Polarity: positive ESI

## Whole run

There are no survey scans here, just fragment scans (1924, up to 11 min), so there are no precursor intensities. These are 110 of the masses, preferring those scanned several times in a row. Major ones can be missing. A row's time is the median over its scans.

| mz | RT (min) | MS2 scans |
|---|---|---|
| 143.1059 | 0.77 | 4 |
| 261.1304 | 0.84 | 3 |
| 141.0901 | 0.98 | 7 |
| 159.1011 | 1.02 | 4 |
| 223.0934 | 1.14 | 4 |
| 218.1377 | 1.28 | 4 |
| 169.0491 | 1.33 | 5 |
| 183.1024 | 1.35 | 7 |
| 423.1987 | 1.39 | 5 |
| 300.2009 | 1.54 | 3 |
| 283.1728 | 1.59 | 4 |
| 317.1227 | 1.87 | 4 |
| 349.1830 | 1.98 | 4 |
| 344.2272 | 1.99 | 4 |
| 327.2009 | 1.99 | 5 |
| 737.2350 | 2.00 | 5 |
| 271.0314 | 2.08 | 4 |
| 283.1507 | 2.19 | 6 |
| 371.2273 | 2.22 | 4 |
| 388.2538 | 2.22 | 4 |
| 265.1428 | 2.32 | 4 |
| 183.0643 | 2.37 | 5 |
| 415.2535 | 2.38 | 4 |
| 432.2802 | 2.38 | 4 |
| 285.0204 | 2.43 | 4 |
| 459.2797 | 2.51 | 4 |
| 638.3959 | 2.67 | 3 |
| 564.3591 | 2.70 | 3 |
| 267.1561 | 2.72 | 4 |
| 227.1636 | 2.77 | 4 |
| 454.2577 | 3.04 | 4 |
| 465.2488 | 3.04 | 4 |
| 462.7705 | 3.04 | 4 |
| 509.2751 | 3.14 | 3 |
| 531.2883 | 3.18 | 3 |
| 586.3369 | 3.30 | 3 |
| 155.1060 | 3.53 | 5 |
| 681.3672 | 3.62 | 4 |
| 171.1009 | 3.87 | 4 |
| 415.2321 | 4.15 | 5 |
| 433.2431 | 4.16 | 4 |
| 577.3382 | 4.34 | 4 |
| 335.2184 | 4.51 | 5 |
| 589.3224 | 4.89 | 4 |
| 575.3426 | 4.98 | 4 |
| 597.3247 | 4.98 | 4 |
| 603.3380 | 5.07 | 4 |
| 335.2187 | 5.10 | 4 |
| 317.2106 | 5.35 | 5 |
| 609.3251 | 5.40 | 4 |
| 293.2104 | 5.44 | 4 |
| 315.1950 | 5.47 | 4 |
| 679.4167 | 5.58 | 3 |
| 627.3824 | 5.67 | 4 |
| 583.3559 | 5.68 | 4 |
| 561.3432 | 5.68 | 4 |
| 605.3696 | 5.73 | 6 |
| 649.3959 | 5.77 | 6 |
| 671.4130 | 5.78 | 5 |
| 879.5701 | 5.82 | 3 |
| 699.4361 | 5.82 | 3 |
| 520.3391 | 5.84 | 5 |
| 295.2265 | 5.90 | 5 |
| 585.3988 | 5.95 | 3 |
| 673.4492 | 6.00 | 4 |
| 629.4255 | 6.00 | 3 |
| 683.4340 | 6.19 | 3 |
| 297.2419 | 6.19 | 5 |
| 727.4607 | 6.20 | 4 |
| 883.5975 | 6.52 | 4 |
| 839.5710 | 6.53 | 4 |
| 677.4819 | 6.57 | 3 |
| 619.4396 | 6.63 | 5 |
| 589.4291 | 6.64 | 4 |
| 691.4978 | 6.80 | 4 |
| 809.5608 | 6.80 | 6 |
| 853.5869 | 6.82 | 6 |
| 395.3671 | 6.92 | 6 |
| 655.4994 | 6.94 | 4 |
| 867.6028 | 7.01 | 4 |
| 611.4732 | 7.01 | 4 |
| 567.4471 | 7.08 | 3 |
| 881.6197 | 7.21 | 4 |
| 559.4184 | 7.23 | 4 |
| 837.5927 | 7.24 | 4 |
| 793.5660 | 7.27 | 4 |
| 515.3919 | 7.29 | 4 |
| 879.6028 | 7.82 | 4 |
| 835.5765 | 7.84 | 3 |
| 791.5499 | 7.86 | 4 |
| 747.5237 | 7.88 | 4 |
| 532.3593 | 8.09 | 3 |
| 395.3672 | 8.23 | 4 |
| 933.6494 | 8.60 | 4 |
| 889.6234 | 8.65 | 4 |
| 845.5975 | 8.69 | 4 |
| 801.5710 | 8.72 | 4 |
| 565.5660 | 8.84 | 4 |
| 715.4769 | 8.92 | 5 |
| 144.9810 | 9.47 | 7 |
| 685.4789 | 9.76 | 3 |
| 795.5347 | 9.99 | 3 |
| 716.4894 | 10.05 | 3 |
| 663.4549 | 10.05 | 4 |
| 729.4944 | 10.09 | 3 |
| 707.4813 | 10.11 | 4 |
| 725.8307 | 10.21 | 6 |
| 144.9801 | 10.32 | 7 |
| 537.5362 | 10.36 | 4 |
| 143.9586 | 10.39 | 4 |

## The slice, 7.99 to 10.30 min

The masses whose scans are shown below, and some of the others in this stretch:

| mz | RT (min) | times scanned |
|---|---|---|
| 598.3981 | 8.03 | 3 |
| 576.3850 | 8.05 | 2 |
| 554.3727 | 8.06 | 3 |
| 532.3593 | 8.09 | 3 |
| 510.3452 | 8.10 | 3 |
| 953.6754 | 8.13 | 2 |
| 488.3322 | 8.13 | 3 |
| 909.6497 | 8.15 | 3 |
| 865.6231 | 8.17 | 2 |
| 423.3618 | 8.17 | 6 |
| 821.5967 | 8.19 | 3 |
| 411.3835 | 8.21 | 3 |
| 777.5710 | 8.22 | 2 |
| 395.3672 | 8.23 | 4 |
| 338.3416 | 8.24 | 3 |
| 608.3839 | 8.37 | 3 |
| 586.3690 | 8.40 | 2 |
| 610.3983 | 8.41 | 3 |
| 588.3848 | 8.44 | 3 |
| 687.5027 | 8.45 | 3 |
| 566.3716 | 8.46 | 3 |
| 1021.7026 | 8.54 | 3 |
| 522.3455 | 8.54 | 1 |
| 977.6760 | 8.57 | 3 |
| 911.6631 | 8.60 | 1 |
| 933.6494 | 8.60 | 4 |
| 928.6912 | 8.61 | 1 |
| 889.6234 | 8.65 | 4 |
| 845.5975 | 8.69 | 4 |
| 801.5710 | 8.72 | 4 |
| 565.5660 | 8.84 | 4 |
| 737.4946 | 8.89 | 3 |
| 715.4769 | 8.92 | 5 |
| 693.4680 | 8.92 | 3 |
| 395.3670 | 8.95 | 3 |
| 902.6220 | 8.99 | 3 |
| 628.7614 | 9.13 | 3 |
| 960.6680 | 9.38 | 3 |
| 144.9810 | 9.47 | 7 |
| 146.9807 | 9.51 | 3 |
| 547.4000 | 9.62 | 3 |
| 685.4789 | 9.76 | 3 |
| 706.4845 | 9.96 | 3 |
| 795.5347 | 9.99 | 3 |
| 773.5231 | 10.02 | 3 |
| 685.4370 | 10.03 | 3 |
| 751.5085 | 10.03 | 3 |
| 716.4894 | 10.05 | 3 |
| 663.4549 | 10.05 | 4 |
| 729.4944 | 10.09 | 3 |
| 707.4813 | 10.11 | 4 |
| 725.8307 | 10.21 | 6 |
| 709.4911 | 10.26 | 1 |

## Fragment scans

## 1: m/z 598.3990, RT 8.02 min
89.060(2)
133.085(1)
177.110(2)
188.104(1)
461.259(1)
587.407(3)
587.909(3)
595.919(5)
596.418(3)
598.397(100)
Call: Fragments with one fitting formula: 89.060 C4H9O2+. Commonly read as 89.060 (polyethylene glycol unit), though other structures fit. No confident formula. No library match.

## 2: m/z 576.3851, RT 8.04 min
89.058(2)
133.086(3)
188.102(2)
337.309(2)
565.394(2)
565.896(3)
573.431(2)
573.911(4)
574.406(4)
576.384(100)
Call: Fragments with one fitting formula: 133.086 C6H13O3+, 89.058 C4H9O2+. Commonly read as 133.086 (polyethylene glycol unit), 89.058 (polyethylene glycol unit), though other structures fit. No confident formula. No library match.

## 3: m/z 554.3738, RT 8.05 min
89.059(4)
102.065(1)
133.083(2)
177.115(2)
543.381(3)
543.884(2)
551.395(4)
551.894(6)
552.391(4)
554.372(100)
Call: Fragments with one fitting formula: 102.065 C3H8N3O+, 89.059 C4H9O2+. Commonly read as 89.059 (polyethylene glycol unit), though other structures fit. No confident formula. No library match.

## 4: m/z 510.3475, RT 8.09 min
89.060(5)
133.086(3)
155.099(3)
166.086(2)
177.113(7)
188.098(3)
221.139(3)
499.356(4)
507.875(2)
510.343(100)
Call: Ion formula probably C25H54NO5P2+. This scan alone may not settle the call.

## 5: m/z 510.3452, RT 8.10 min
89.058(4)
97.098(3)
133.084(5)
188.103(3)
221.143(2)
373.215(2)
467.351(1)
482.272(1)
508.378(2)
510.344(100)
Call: Ion formula probably C25H54NO5P2+. This scan alone may not settle the call.

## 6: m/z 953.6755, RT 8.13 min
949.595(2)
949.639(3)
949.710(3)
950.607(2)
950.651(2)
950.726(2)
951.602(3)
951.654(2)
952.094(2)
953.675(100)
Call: Composition C48H98NaO16+; not identified further. This ion alone may not settle the call.

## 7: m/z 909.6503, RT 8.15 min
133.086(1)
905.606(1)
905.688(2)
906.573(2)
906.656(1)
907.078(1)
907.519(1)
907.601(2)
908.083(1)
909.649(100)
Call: Ion formula probably C46H94NaO15+. This ion alone may not settle the call.

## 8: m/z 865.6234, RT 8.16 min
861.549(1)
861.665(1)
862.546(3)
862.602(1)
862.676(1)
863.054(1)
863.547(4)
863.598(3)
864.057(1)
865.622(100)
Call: Ion formula probably C44H90NaO14+. This ion alone may not settle the call.

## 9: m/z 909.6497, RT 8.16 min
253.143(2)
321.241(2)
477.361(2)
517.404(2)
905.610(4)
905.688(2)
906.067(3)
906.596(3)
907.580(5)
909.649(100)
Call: Ion formula probably C46H94NaO15+. This ion alone may not settle the call.

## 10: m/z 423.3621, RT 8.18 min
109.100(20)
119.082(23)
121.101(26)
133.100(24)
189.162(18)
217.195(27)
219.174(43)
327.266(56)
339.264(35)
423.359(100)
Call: Ion C30H47O+, likely [M+H]+ of C30H46O; structure open. (p = 0.82).
Fragment ions:
109.100 C8H13+
121.101 C9H13+
133.100 C10H13+
217.195 C16H25+
219.174 C15H23O+
327.266 C23H35O+ loss of C7H12
423.359 C30H47O+ (precursor)

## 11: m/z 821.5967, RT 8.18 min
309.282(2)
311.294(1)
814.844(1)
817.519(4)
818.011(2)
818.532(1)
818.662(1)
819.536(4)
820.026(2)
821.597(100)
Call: Ion formula probably C42H86NaO13+. This ion alone may not settle the call.

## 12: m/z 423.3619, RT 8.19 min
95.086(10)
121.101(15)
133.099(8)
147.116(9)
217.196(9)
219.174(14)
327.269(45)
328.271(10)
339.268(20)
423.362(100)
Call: Ion C30H47O+, likely [M+H]+ of C30H46O; structure open. (p = 0.84).
Fragment ions:
95.086 C7H11+
121.101 C9H13+
147.116 C11H15+
219.174 C15H23O+
339.268 C24H35O+ loss of C6H12
423.362 C30H47O+ (precursor)

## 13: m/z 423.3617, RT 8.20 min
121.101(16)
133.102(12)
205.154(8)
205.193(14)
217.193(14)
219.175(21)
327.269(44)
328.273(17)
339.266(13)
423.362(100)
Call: Ion C30H47O+, likely [M+H]+ of C30H46O; structure open. (p = 0.84).
Fragment ions:
121.101 C9H13+
133.102 C10H13+
205.193 C15H25+
217.193 C16H25+
327.269 C23H35O+ loss of C7H12
339.266 C24H35O+ loss of C6H12
423.362 C30H47O+ (precursor)

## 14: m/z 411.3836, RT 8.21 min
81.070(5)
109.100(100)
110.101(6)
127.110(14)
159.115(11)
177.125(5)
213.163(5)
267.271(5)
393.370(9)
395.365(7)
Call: Composition C26H51O3+; not identified further. This scan alone may not settle the call. (p = 0.91).
Ranked candidates for C26H50O3 [M+H]+:
4-(oxolan-2-yl)butan-2-yl octadecanoate, CCCCCCCCCCCCCCCCCC(=O)OC(C)CCC1CCCO1: 11%
6-(oxiran-2-yl)hexyl octadecanoate, CCCCCCCCCCCCCCCCCC(=O)OCCCCCCC1CO1: 8%
octyl (Z,12R)-12-hydroxyoctadec-9-enoate, CCCCCCCCOC(=O)CCCCCCCC=CCC(O)CCCCCC: 4%
something else: 77%
Fragment ions:
81.070 C6H9+
109.100 C8H13+
393.370 C26H49O2+ loss of H2O

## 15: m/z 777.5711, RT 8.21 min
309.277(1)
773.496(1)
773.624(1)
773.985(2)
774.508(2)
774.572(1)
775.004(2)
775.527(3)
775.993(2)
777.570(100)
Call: Ion formula probably C40H82NaO12+. This ion alone may not settle the call.

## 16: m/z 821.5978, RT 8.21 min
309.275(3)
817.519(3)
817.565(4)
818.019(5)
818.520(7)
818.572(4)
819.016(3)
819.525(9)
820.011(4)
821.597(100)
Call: Ion formula probably C42H86NaO13+. This ion alone may not settle the call.

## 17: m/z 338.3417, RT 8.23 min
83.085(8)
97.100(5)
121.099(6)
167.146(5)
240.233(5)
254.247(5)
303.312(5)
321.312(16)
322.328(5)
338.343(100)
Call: Ion C22H44NO+, likely [M+H]+ of C22H43NO; structure open.

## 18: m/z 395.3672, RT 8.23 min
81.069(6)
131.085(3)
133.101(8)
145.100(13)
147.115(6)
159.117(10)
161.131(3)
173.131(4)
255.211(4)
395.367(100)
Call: Ion formula probably C29H47+. (p = 0.88). Class: Steroids and steroid derivatives.
Ranked candidates:
Ikshusterol, CCC(CCC(C)C1CCC2C3C(O)C=C4CC(O)CCC4(C)C3CCC12C)C(C)C as [M+H-2H2O]+: 19%
Stigmast-4-ene-3,6-diol, CCC(CCC(C)C1CCC2C3CC(O)C4=CC(O)CCC4(C)C3CCC12C)C(C)C as [M+H-2H2O]+: 4%
CCC(CCC(C)C1CCC2C3C=CC4=CC=CCC4(C)C3CCC12C)C(C)C as [M+H]+: 4%
something else: 73%
Fragment ions:
81.069 C6H9+
131.085 C10H11+
133.101 C10H13+
145.100 C11H13+
147.115 C11H15+
159.117 C12H15+
173.131 C13H17+
255.211 C19H27+
395.367 C29H47+ (precursor)

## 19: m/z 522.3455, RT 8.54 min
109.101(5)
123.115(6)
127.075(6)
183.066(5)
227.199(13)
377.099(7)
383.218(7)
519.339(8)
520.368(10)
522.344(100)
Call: Fragments with one fitting formula: 109.101 C8H13+. No confident formula. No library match.

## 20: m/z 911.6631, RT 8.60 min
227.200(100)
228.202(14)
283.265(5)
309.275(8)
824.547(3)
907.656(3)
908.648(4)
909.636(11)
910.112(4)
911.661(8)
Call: Ion formula probably C48H95O15+. This ion alone may not settle the call. (p = 0.65).
Fragment ions:
227.200 C14H27O2+
911.661 C48H95O15+ (precursor)

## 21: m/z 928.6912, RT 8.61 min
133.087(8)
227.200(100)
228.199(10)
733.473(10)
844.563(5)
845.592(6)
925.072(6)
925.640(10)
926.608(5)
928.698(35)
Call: Likely CCCCCCCCCCCC(=O)OCCOCCOCCOCCOCCOCCOCCOCCOCCOCCOCCOCCOC(=O)CCCCCCCCCCC or a close isomer (C48H94O15, [M+NH4]+). This scan alone may not settle the call. (p = 0.71).
Fragment ions:
227.200 C14H27O2+
928.698 C48H98NO15+ (precursor)

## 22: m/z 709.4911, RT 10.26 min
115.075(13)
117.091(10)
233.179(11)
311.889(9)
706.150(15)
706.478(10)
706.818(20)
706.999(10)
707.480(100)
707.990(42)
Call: Fragments with one fitting formula: 117.091 C6H13O2+, 115.075 C6H11O2+. No confident formula. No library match.

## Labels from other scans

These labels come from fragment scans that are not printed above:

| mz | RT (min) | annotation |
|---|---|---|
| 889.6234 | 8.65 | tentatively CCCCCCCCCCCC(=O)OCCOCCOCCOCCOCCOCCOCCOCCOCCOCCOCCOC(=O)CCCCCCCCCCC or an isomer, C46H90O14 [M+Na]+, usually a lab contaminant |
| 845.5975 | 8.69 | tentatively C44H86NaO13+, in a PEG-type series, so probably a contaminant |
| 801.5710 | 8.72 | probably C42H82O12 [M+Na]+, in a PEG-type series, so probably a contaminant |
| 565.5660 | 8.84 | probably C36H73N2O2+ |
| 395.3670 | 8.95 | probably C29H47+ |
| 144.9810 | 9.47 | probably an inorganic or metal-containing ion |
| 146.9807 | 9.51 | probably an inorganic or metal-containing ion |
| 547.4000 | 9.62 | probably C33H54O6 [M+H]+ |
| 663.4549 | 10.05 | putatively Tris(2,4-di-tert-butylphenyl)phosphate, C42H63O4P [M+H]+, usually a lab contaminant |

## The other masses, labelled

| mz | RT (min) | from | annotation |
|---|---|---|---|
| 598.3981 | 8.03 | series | likely an ethoxylated polymer, one of a series 44.026 Da apart in neutral mass |
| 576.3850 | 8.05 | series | likely an ethoxylated polymer, one of a series 44.026 Da apart in neutral mass |
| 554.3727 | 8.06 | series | likely an ethoxylated polymer, one of a series 44.026 Da apart in neutral mass |
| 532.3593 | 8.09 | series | likely an ethoxylated polymer, one of a series 44.026 Da apart in neutral mass |
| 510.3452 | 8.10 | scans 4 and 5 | tentatively C25H54NO5P2+, in a PEG-type series, so probably a contaminant |
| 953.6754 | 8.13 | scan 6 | probably C48H98NaO16+ |
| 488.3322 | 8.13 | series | likely an ethoxylated polymer, one of a series 44.026 Da apart in neutral mass |
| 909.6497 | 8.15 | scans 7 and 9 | tentatively C46H94NaO15+ |
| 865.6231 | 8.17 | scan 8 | tentatively C44H90NaO14+ |
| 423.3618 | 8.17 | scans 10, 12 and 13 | probably C30H46O [M+H]+ |
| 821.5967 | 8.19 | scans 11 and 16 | tentatively C42H86NaO13+ |
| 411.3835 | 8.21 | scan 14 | probably C26H51O3+ |
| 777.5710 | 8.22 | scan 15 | tentatively C40H82NaO12+ |
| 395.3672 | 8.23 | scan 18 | tentatively C29H47+ |
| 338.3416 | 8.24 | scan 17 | probably C22H43NO [M+H]+ |
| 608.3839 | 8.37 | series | likely an ethoxylated polymer, one of a series 44.026 Da apart in neutral mass |
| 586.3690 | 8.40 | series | likely an ethoxylated polymer, one of a series 44.026 Da apart in neutral mass |
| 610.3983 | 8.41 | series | likely an ethoxylated polymer, one of a series 44.026 Da apart in neutral mass |
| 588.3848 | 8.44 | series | likely an ethoxylated polymer, one of a series 44.026 Da apart in neutral mass |
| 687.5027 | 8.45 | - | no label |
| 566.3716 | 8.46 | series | likely an ethoxylated polymer, one of a series 44.026 Da apart in neutral mass |
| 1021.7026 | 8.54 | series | likely an ethoxylated polymer, one of a series 44.026 Da apart in neutral mass |
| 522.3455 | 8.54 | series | likely an ethoxylated polymer, one of a series 44.026 Da apart in neutral mass |
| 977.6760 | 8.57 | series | likely an ethoxylated polymer, one of a series 44.026 Da apart in neutral mass |
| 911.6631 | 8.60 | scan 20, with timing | probably [M+H]+ of the molecule that gives 928.6912 (C48H94O15), usually a lab contaminant |
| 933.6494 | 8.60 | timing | probably [M+Na]+ of the molecule that gives 928.6912 (C48H94O15), usually a lab contaminant |
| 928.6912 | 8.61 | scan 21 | likely CCCCCCCCCCCC(=O)OCCOCCOCCOCCOCCOCCOCCOCCOCCOCCOCCOCCOC(=O)CCCCCCCCCCC or an isomer, C48H94O15 [M+NH4]+, usually a lab contaminant |
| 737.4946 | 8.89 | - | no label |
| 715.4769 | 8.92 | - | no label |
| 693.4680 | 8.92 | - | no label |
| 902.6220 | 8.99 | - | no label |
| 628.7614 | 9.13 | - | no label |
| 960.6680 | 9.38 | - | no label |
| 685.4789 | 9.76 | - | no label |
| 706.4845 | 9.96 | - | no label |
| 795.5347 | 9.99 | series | likely an ethoxylated polymer, one of a series 44.026 Da apart in neutral mass |
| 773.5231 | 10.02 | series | likely an ethoxylated polymer, one of a series 44.026 Da apart in neutral mass |
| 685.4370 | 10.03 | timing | probably [M+Na]+ of the molecule that gives 663.4549 (putatively Tris(2,4-di-tert-butylphenyl)phosphate), usually a lab contaminant |
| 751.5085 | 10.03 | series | likely an ethoxylated polymer, one of a series 44.026 Da apart in neutral mass |
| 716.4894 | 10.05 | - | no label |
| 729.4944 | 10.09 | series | likely an ethoxylated polymer, one of a series 44.026 Da apart in neutral mass |
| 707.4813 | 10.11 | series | likely an ethoxylated polymer, one of a series 44.026 Da apart in neutral mass |
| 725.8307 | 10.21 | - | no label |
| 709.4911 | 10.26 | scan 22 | no label |

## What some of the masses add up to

- At 8.61 min, 3 masses probably come from one molecule, likely CCCCCCCCCCCC(=O)OCCOCCOCCOCCOCCOCCOCCOCCOCCOCCOCCOCCOC(=O)CCCCCCCCCCC or an isomer (C48H94O15), usually a lab contaminant: 928.6912 [M+NH4]+, 911.6631 [M+H]+ and 933.6494 [M+Na]+.
- At 10.05 min, 2 masses probably come from one molecule, putatively Tris(2,4-di-tert-butylphenyl)phosphate (C42H63O4P), usually a lab contaminant: 663.4549 [M+H]+ and 685.4370 [M+Na]+.